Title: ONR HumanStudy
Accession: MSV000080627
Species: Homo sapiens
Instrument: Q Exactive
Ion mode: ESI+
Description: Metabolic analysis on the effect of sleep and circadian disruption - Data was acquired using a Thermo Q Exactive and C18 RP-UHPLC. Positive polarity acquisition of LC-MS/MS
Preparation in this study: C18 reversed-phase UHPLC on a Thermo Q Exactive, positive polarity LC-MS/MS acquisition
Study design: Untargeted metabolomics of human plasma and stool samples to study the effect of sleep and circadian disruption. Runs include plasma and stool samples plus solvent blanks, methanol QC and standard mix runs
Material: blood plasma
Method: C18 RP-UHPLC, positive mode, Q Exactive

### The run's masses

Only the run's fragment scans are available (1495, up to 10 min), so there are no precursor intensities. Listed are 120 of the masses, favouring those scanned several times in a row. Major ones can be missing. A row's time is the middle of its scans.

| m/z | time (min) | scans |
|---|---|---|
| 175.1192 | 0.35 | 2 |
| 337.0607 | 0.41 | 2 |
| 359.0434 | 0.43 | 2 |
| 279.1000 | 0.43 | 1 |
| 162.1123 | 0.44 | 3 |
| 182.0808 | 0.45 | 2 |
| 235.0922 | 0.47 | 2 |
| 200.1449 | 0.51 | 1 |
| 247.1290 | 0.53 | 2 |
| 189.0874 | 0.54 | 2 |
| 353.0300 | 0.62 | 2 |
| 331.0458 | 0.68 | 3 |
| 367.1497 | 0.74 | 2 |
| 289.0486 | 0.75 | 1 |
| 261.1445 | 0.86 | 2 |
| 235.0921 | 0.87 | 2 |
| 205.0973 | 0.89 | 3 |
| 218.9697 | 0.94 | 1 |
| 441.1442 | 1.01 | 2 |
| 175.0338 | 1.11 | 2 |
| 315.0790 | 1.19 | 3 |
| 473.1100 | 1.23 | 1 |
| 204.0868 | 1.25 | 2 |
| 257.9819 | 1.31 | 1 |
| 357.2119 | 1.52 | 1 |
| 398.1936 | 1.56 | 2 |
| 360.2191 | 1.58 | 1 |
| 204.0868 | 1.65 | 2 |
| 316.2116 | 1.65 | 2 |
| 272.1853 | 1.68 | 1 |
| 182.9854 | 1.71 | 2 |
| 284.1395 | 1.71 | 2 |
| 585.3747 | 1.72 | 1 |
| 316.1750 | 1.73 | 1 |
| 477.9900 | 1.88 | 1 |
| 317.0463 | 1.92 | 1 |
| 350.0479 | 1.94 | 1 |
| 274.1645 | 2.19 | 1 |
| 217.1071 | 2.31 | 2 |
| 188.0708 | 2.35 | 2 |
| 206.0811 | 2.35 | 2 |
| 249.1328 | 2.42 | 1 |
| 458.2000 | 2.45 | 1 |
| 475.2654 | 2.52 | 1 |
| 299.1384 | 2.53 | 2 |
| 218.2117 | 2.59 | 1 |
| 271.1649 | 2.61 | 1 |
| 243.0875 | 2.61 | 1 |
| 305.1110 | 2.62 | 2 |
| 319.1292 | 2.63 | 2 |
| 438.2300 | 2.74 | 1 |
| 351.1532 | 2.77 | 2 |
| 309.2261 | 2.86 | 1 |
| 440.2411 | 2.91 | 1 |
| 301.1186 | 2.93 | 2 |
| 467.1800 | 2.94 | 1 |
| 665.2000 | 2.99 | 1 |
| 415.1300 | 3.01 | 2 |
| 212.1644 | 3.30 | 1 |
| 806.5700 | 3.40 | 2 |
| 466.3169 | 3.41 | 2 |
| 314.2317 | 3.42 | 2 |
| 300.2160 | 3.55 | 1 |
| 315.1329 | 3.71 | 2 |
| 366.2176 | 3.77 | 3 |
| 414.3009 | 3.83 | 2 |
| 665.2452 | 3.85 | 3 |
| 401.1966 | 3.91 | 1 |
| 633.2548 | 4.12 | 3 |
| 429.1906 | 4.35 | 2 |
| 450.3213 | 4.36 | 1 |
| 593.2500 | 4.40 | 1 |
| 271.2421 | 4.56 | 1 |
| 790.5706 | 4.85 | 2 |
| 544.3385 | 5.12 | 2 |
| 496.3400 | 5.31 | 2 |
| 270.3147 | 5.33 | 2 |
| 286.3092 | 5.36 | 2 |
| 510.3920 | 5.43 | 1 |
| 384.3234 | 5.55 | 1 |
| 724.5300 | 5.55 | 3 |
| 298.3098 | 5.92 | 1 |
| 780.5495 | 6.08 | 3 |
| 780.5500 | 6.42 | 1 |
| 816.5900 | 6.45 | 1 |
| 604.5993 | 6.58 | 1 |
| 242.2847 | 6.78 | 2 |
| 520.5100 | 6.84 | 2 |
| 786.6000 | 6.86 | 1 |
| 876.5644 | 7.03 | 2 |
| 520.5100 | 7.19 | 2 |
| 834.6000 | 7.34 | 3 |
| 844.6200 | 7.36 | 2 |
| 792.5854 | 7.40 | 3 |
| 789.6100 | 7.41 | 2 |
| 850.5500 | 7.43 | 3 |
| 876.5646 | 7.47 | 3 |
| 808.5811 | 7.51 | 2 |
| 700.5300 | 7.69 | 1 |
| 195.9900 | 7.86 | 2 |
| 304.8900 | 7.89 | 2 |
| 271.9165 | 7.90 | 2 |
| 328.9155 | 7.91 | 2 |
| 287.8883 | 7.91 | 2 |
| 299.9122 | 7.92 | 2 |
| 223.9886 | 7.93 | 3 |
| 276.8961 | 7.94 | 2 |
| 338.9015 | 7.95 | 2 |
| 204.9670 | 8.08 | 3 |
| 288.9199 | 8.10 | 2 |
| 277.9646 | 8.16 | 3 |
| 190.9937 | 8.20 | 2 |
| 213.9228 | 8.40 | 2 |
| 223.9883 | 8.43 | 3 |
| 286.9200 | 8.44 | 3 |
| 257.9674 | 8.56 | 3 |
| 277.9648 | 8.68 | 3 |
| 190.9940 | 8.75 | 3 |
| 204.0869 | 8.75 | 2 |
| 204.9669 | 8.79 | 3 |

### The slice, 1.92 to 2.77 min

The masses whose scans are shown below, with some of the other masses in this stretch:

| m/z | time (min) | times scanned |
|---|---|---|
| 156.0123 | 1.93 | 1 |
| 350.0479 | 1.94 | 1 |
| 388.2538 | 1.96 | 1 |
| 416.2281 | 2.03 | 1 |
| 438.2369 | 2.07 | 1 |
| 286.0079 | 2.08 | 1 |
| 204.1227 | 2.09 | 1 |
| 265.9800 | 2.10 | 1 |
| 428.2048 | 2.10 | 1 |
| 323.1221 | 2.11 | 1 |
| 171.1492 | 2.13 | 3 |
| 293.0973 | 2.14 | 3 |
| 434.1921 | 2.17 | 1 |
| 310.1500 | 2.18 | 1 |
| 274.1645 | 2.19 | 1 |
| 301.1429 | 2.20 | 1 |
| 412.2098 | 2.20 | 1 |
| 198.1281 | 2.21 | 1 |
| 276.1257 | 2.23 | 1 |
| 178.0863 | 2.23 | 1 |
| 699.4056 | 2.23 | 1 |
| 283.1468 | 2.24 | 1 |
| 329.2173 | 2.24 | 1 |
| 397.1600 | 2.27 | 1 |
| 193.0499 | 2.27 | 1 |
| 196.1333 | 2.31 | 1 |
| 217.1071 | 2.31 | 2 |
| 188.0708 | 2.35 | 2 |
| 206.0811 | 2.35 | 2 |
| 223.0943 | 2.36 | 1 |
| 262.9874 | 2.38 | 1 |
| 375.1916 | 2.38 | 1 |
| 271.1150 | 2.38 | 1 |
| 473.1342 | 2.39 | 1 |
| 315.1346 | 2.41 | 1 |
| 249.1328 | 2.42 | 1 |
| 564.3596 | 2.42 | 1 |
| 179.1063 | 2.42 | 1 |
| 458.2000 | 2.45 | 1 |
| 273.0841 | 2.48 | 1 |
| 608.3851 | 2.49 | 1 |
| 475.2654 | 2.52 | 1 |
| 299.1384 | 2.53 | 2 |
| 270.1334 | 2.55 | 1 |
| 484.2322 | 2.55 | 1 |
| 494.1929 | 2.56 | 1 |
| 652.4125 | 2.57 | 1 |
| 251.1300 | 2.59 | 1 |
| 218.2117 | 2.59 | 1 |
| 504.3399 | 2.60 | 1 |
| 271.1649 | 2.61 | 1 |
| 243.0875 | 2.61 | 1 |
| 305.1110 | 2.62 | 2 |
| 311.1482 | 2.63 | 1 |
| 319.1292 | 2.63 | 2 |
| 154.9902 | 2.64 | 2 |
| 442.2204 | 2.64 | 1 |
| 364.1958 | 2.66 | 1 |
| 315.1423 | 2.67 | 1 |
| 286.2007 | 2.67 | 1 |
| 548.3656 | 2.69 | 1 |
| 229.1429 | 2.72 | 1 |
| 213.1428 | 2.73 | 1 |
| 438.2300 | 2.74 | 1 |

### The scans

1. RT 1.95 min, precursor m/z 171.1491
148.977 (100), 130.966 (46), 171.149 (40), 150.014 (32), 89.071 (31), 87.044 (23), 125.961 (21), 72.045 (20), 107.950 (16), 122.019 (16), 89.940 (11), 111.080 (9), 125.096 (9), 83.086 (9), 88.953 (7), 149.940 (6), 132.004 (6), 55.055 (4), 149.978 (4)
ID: Ion formula probably C9H19N2O+. This scan alone may not settle the call. Much of the strong signal is not assigned to this ion.

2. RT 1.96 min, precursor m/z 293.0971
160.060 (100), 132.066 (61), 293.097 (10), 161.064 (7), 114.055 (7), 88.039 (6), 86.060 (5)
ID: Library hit: EDTA; C10H16N2O8; [M+H]+; O=C(O)CN(CCN(CC(=O)O)CC(=O)O)CC(=O)O.
Peak formulas, by exact mass:
- 86.060 C4H8NO+
- 88.039 C3H6NO2+
- 114.055 C5H8NO2+
- 132.066 C5H10NO3+
- 160.060 C6H10NO4+ (piece *CCN(CC(=O)O)CC(=O)O)
- 293.097 C10H17N2O8+ (precursor)

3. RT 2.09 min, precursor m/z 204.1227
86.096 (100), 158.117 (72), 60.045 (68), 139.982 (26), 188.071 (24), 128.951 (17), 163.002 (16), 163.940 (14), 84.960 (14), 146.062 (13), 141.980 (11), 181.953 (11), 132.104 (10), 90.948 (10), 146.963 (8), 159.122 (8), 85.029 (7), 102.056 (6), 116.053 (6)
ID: Composition C9H18NO4+; not identified further. Estimated probability 1.00. Class: Carboxylic acids and derivatives.
Peak formulas, by exact mass:
- 60.045 C2H6NO+
- 85.029 C4H5O2+
- 86.096 C5H12N+
- 102.056 C4H8NO2+
- 158.117 C8H16NO2+ (loss of CH2O2)

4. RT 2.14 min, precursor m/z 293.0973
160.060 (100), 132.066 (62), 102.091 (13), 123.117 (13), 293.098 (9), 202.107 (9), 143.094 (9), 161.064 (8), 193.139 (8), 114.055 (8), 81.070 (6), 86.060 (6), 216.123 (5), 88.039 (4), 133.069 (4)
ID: Tentatively EDTA, O=C(O)CN(CCN(CC(=O)O)CC(=O)O)CC(=O)O or a related isomer (C10H16N2O8, [M+H]+). Estimated probability 0.68. Class: Carboxylic acids and derivatives.
Peak formulas, by exact mass:
- 81.070 C6H9+
- 86.060 C4H8NO+
- 88.039 C3H6NO2+
- 102.091 C5H12NO+
- 114.055 C5H8NO2+
- 123.117 C9H15+
- 132.066 C5H10NO3+
- 160.060 C6H10NO4+
- 202.107 C9H16NO4+ (loss of CHNO4)
- 293.098 C10H17N2O8+ (precursor)
Structure candidates for C10H16N2O8 [M+H]+, most likely first:
- EDTA, O=C(O)CN(CCN(CC(=O)O)CC(=O)O)CC(=O)O 43%
- C=COON(CCN(CC(=O)O)CC(=O)O)OOC=C 5%
- O=CC(O)N(CCN(CC(=O)O)CC(=O)O)CC(=O)O 4%
- O=COCN(CCN(COC=O)CC(=O)O)CC(=O)O 3%
- something else 45%

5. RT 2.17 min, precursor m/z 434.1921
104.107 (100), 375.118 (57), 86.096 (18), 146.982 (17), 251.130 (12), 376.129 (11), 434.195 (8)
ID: Tentatively the lipid LPC 9:1;O (C17H34NO8P, [M+Na]+). Estimated probability 0.50.
Peak formulas, by exact mass:
- 86.096 C5H12N+
- 104.107 C5H14NO+
- 146.982 C2H5NaO4P+
- 375.118 C14H25NaO8P+ (loss of C3H9N)
- 434.195 C17H34NNaO8P+ (precursor)

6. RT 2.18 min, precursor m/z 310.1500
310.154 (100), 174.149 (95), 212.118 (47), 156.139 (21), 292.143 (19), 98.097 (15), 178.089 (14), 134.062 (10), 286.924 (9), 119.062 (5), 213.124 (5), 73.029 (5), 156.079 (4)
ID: Small ions: 98.097 C6H12N+. Formula: undetermined. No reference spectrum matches.

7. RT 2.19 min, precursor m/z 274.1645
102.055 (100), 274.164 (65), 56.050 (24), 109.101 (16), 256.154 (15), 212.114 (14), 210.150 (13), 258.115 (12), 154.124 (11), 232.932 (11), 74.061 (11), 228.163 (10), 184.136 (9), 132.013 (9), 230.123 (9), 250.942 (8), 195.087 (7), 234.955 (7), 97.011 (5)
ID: C13H24NO5+; most likely C13H23NO5 as [M+H]+. No structure assigned. This scan alone may not settle the call. Estimated probability 0.72.
Peak formulas, by exact mass:
- 56.050 C3H6N+
- 74.061 C3H8NO+
- 102.055 C4H8NO2+
- 109.101 C8H13+
- 210.150 C12H20NO2+ (loss of CH2O2 + H2O)
- 256.154 C13H22NO4+ (loss of H2O)
- 274.164 C13H24NO5+ (precursor)

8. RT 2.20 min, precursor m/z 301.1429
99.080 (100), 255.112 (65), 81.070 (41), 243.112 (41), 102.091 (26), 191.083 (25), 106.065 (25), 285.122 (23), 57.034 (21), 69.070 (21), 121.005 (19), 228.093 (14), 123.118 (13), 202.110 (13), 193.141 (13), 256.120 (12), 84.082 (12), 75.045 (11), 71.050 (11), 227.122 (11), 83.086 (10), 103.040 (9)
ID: Small ions: 106.065 C7H8N+, 84.082 C5H10N+, 83.086 C6H11+, 81.070 C6H9+, 75.045 C3H7O2+, 71.050 C4H7O+, 69.070 C5H9+, 57.034 C3H5O+. Formula: undetermined. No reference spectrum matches.

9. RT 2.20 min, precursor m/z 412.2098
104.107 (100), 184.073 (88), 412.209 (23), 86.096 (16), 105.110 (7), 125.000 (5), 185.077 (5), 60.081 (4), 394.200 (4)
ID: Elutes with scan 5, and the two masses fit one molecule, C17H34NO8P, as [M+Na]+ there and [M+H]+ here. Tentatively the lipid LPC 9:1;O (C17H34NO8P, [M+H]+). Estimated probability 0.75.
Peak formulas, by exact mass:
- 60.081 C3H10N+
- 86.096 C5H12N+
- 104.107 C5H14NO+
- 125.000 C2H6O4P+
- 184.073 C5H15NO4P+
- 394.200 C17H33NO7P+ (loss of H2O)
- 412.209 C17H35NO8P+ (precursor)

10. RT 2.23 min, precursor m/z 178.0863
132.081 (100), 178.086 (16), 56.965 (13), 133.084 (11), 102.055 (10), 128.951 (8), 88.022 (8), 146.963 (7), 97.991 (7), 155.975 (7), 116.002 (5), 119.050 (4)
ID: C10H12NO2+; most likely C10H11NO2 as [M+H]+. No structure assigned. Estimated probability 0.96.
Peak formulas, by exact mass:
- 102.055 C4H8NO2+ (loss of C6H4)
- 132.081 C9H10N+ (loss of CH2O2)
- 178.086 C10H12NO2+ (precursor)

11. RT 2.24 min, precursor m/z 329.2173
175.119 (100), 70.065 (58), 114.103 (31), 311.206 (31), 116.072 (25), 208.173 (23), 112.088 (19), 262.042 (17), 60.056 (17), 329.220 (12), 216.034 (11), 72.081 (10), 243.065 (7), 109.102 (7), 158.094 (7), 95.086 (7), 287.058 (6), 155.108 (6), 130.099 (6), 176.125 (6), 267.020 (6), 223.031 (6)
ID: C15H29N4O4+; most likely C15H28N4O4 as [M+H]+. No structure assigned. Estimated probability 0.71.
Peak formulas, by exact mass:
- 70.065 C4H8N+
- 72.081 C4H10N+
- 95.086 C7H11+
- 109.102 C8H13+
- 114.103 C5H12N3+
- 175.119 C6H15N4O2+
- 311.206 C15H27N4O3+ (loss of H2O)
- 329.220 C15H29N4O4+ (precursor)

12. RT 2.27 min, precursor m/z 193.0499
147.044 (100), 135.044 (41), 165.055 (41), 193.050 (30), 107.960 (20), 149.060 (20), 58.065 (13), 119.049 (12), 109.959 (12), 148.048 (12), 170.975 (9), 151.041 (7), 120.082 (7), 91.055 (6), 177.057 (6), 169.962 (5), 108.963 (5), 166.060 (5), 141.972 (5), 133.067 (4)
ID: C10H9O4+; most likely C10H8O4 as [M+H]+. No structure assigned. Estimated probability 0.78.
Peak formulas, by exact mass:
- 91.055 C7H7+
- 119.049 C8H7O+ (loss of C2H2O3)
- 135.044 C8H7O2+ (loss of C2H2O2)
- 147.044 C9H7O2+ (loss of CH2O2)
- 149.060 C9H9O2+ (loss of CO2)
- 165.055 C9H9O3+ (loss of CO)
- 193.050 C10H9O4+ (precursor)

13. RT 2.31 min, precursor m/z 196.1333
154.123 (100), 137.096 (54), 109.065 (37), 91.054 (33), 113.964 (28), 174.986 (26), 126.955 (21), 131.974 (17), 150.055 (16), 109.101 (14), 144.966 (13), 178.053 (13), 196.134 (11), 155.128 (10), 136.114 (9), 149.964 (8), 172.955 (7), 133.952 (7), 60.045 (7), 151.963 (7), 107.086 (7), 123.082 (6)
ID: Composition C11H18NO2+; not identified further. Estimated probability 0.95.
Peak formulas, by exact mass:
- 60.045 C2H6NO+
- 91.054 C7H7+
- 107.086 C8H11+ (loss of C3H7NO2)
- 109.065 C7H9O+ (loss of C4H9NO)
- 109.101 C8H13+ (loss of C3H5NO2)
- 137.096 C9H13O+ (loss of C2H5NO)
- 154.123 C9H16NO+ (loss of C2H2O)
- 196.134 C11H18NO2+ (precursor)

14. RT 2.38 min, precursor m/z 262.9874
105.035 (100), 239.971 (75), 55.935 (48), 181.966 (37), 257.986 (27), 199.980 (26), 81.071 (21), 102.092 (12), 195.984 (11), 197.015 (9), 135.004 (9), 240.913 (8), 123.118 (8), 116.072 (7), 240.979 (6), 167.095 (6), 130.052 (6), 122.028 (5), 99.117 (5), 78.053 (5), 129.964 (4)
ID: Likely inorganic or metal-containing ion. Estimated probability 0.80.

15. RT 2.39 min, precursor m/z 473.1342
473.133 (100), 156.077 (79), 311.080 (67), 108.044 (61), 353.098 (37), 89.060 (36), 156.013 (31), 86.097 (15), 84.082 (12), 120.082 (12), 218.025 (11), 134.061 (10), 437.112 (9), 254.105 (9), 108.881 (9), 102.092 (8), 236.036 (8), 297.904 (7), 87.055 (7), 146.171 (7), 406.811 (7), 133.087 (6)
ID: C18H25N4O9S+; most likely C18H24N4O9S as [M+H]+. No structure assigned. Estimated probability 0.94. Class: Benzene and substituted derivatives.
Peak formulas, by exact mass:
- 84.082 C5H10N+
- 86.097 C5H12N+
- 87.055 C3H7N2O+
- 89.060 C4H9O2+
- 102.092 C5H12NO+
- 108.044 C6H6NO+
- 156.013 C2H6NO7+
- 156.077 C6H10N3O2+
- 254.105 C9H20NO5S+
- 311.080 C12H15N4O4S+
- 353.098 C15H17N2O8+
- 437.112 C18H21N4O7S+ (loss of 2 H2O)
- 473.133 C18H25N4O9S+ (precursor)
Structure candidates for C18H24N4O9S [M+H]+, most likely first:
- COc1cc(NS(=O)(=O)c2ccc(NC3OC(CO)C(O)C(O)C3O)cc2)nc(OC)n1 (in silico) 22%
- something else 78%

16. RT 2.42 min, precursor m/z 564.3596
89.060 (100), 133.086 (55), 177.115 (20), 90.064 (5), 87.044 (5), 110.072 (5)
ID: Composition C24H54NO13+; not identified further. Estimated probability 1.00. Class: Organooxygen compounds.
Peak formulas, by exact mass:
- 87.044 C4H7O2+
- 89.060 C4H9O2+
- 133.086 C6H13O3+
- 177.115 C11H15NO+•

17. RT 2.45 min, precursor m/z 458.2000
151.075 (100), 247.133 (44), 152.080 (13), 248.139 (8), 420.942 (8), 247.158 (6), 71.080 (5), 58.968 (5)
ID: C21H32NO10+; most likely C21H28O10 as [M+NH4]+. No structure assigned. Estimated probability 0.98.
Peak formulas, by exact mass:
- 151.075 C9H11O2+
- 247.133 C15H19O3+
Structure candidates for C21H28O10 [M+NH4]+, most likely first:
- gamma-CEHC glucuronide, Cc1c(OC2OC(C(=O)O)C(O)C(O)C2O)cc2c(c1C)OC(C)(CCC(=O)O)CC2 16%
- something else 84%

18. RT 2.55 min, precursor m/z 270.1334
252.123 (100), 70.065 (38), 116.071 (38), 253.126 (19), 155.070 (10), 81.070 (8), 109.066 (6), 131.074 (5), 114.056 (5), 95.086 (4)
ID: C13H20NO5+; most likely C13H19NO5 as [M+H]+. No structure assigned. Estimated probability 0.97. Class: Carboxylic acids and derivatives.
Peak formulas, by exact mass:
- 70.065 C4H8N+
- 81.070 C6H9+
- 95.086 C7H11+
- 116.071 C5H10NO2+
- 155.070 C8H11O3+
- 252.123 C13H18NO4+ (loss of H2O)
Structure candidates for C13H19NO5 [M+H]+, most likely first:
- O=C(O)C1CCCCC1C(=O)N1CCCC1C(=O)O (in silico) 18%
- something else 82%

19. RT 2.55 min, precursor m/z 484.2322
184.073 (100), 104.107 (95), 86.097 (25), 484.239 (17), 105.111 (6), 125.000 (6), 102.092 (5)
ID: C20H39NO10P+; most likely C20H38NO10P as [M+H]+. No structure assigned. Estimated probability 0.95.
Peak formulas, by exact mass:
- 86.097 C5H12N+
- 104.107 C5H14NO+
- 125.000 C2H6O4P+
- 184.073 C5H15NO4P+
Structure candidates for C20H38NO10P [M+H]+, most likely first:
- CCCCCC(=O)OCC(COP(=O)([O-])OCC[N+](C)(C)C)OC(=O)CCCCC(=O)O (in silico) 4%
- CCCCCCC(=O)OCC(COP(=O)([O-])OCC[N+](C)(C)C)OC(=O)CCCC(=O)O (in silico) 4%
- CCCCCC(=O)OC(COC(=O)CCCCC(=O)O)COP(=O)([O-])OCC[N+](C)(C)C (in silico) 3%
- something else 89%

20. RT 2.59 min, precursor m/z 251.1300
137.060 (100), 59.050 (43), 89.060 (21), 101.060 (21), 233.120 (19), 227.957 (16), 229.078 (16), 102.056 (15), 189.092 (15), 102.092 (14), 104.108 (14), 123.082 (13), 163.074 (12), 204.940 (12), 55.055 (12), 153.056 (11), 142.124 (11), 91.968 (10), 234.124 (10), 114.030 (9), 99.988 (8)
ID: Mass differences fit H2O to 233.120. Small ions: 101.060 C5H9O2+, 89.060 C4H9O2+, 59.050 C3H7O+, 55.055 C4H7+. Formula: undetermined. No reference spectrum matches.

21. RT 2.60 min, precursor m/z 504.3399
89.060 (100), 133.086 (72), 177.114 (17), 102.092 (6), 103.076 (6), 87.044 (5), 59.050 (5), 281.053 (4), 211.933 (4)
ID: C22H50NO11+; most likely C22H46O11 as [M+NH4]+. No structure assigned. Estimated probability 0.95. Class: Organooxygen compounds.
Peak formulas, by exact mass:
- 59.050 C3H7O+
- 87.044 C4H7O2+
- 89.060 C4H9O2+
- 103.076 C5H11O2+
- 133.086 C6H13O3+
- 177.114 C11H15NO+•
Structure candidates for C22H46O11 [M+NH4]+, most likely first:
- CCOCCOCCOCCOCCOCCOCCOCCOCCOCCOCCO 50%
- CCC(O)COCCOCCOCCOCCOCCOCCOCCOCCOCCO 4%
- something else 46%

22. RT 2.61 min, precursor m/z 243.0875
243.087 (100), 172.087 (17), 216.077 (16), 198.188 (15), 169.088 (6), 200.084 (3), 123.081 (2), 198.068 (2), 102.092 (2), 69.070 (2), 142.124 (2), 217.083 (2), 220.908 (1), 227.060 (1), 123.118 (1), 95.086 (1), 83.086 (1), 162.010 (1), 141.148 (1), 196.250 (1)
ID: Best structure, with high confidence: lumichrome, Cc1cc2nc3[nH]c(=O)[nH]c(=O)c3nc2cc1C (C12H10N4O2, [M+H]+). Estimated probability 0.93.
Peak formulas, by exact mass:
- 172.087 C10H10N3+ (loss of C2HNO2)
- 216.077 C11H10N3O2+ (loss of HCN)
- 243.087 C12H11N4O2+ (precursor)
Structure candidates for C12H10N4O2 [M+H]+, most likely first:
- lumichrome, Cc1cc2nc3[nH]c(=O)[nH]c(=O)c3nc2cc1C 93%
- something else 7%

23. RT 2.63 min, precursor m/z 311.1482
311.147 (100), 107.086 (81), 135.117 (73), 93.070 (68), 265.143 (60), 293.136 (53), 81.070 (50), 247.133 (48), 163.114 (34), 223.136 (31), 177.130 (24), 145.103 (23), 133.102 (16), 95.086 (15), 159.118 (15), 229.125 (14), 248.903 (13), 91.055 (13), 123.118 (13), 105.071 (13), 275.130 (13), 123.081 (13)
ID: Composition C16H23O6+; not identified further. Estimated probability 1.00.
Peak formulas, by exact mass:
- 81.070 C6H9+
- 91.055 C7H7+
- 93.070 C7H9+
- 95.086 C7H11+
- 105.071 C8H9+
- 107.086 C8H11+
- 123.081 C8H11O+
- 123.118 C9H15+
- 135.117 C10H15+
- 247.133 C15H19O3+ (loss of CH2O2 + H2O)
- 265.143 C15H21O4+ (loss of CH2O2)
- 311.147 C16H23O6+ (precursor)
Structure candidates for C16H22O6 [M+H]+, most likely first:
- CC1=C(C(=O)O)OC2OC3(C)CCC4C(C)CCC1C24OO3 18%
- CC1CCC2C(C3CO3)C(=O)OC3OC4(C)CCC1C32OO4 9%
- something else 73%

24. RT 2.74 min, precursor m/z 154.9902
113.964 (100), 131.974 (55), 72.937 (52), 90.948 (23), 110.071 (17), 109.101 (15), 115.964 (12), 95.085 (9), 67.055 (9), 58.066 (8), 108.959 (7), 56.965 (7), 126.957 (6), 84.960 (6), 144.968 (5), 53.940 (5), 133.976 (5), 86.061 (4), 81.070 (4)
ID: Likely inorganic or metal-containing ion. Estimated probability 0.80.

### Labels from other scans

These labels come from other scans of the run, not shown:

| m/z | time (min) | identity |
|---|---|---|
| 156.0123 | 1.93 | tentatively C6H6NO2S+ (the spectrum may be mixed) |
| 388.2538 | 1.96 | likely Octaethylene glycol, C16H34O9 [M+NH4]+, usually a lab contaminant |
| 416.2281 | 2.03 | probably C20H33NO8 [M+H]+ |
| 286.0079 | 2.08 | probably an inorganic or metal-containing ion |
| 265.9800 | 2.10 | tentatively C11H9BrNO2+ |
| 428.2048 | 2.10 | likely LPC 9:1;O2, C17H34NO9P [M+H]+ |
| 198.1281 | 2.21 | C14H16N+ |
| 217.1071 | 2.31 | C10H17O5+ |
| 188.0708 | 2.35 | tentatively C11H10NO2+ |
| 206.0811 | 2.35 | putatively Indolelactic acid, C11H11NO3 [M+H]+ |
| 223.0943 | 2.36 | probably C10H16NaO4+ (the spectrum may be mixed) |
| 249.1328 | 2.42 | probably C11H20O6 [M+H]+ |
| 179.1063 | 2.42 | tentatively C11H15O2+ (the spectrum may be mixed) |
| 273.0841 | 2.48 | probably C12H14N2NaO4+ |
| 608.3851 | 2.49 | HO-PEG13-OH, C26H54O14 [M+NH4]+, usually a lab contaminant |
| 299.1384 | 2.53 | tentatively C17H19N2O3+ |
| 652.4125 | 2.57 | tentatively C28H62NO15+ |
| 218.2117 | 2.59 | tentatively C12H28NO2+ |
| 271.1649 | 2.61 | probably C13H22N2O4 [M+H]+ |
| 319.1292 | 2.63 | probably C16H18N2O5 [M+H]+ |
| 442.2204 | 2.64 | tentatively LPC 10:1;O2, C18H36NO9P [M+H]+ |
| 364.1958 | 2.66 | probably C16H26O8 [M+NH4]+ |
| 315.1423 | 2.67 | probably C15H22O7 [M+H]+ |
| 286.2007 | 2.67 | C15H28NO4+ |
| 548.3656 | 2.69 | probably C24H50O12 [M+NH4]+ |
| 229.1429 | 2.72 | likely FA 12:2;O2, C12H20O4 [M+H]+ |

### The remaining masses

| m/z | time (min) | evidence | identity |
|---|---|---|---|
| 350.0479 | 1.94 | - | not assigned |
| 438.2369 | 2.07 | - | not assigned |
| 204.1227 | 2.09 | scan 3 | C9H18NO4+ |
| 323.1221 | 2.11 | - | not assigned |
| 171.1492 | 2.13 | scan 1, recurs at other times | tentatively C9H19N2O+ (the spectrum may be mixed) (perhaps background, or a peak's tail) |
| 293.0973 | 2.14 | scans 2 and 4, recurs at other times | putatively EDTA, C10H16N2O8 [M+H]+, usually a lab contaminant (perhaps background, or a peak's tail) |
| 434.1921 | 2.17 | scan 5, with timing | probably [M+Na]+ of the molecule that gives 412.2098 (tentatively LPC 9:1;O) |
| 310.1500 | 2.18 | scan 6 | not assigned |
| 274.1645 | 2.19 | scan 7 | probably C13H23NO5 [M+H]+ |
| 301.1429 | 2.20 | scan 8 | not assigned |
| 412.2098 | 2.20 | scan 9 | tentatively LPC 9:1;O, C17H34NO8P [M+H]+ |
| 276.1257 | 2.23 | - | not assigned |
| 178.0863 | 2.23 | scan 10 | probably C10H11NO2 [M+H]+ |
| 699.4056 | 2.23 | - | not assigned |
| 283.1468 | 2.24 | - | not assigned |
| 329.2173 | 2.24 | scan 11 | probably C15H28N4O4 [M+H]+ |
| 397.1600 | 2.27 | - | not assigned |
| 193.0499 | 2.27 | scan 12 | probably C10H8O4 [M+H]+ |
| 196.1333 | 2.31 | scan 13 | C11H18NO2+ |
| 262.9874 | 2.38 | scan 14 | probably an inorganic or metal-containing ion |
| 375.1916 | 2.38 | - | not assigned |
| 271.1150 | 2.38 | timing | probably [M+Na]+ of the molecule that gives 249.1328 (C11H20O6) |
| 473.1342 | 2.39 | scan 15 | probably C18H24N4O9S [M+H]+ |
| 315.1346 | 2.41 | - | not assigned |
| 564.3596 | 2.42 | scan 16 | C24H54NO13+ |
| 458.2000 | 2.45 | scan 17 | probably C21H28O10 [M+NH4]+ |
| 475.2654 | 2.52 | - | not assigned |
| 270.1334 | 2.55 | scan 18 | probably C13H19NO5 [M+H]+ |
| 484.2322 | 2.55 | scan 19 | probably C20H38NO10P [M+H]+ |
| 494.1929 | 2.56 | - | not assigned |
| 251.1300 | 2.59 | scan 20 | not assigned |
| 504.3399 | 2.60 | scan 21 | probably C22H46O11 [M+NH4]+ |
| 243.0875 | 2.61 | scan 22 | lumichrome, C12H10N4O2 [M+H]+ |
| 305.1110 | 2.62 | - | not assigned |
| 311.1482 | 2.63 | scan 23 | C16H23O6+ |
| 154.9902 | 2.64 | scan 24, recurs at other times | probably an inorganic or metal-containing ion (perhaps background, or a peak's tail) |
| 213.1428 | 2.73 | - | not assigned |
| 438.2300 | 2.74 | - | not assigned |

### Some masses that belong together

- At 2.20 min, 2 masses probably come from one molecule, tentatively LPC 9:1;O (C17H34NO8P): 412.2098 [M+H]+ and 434.1921 [M+Na]+.
- At 2.42 min, 2 masses probably come from one molecule, C11H20O6: 249.1328 [M+H]+ and 271.1150 [M+Na]+.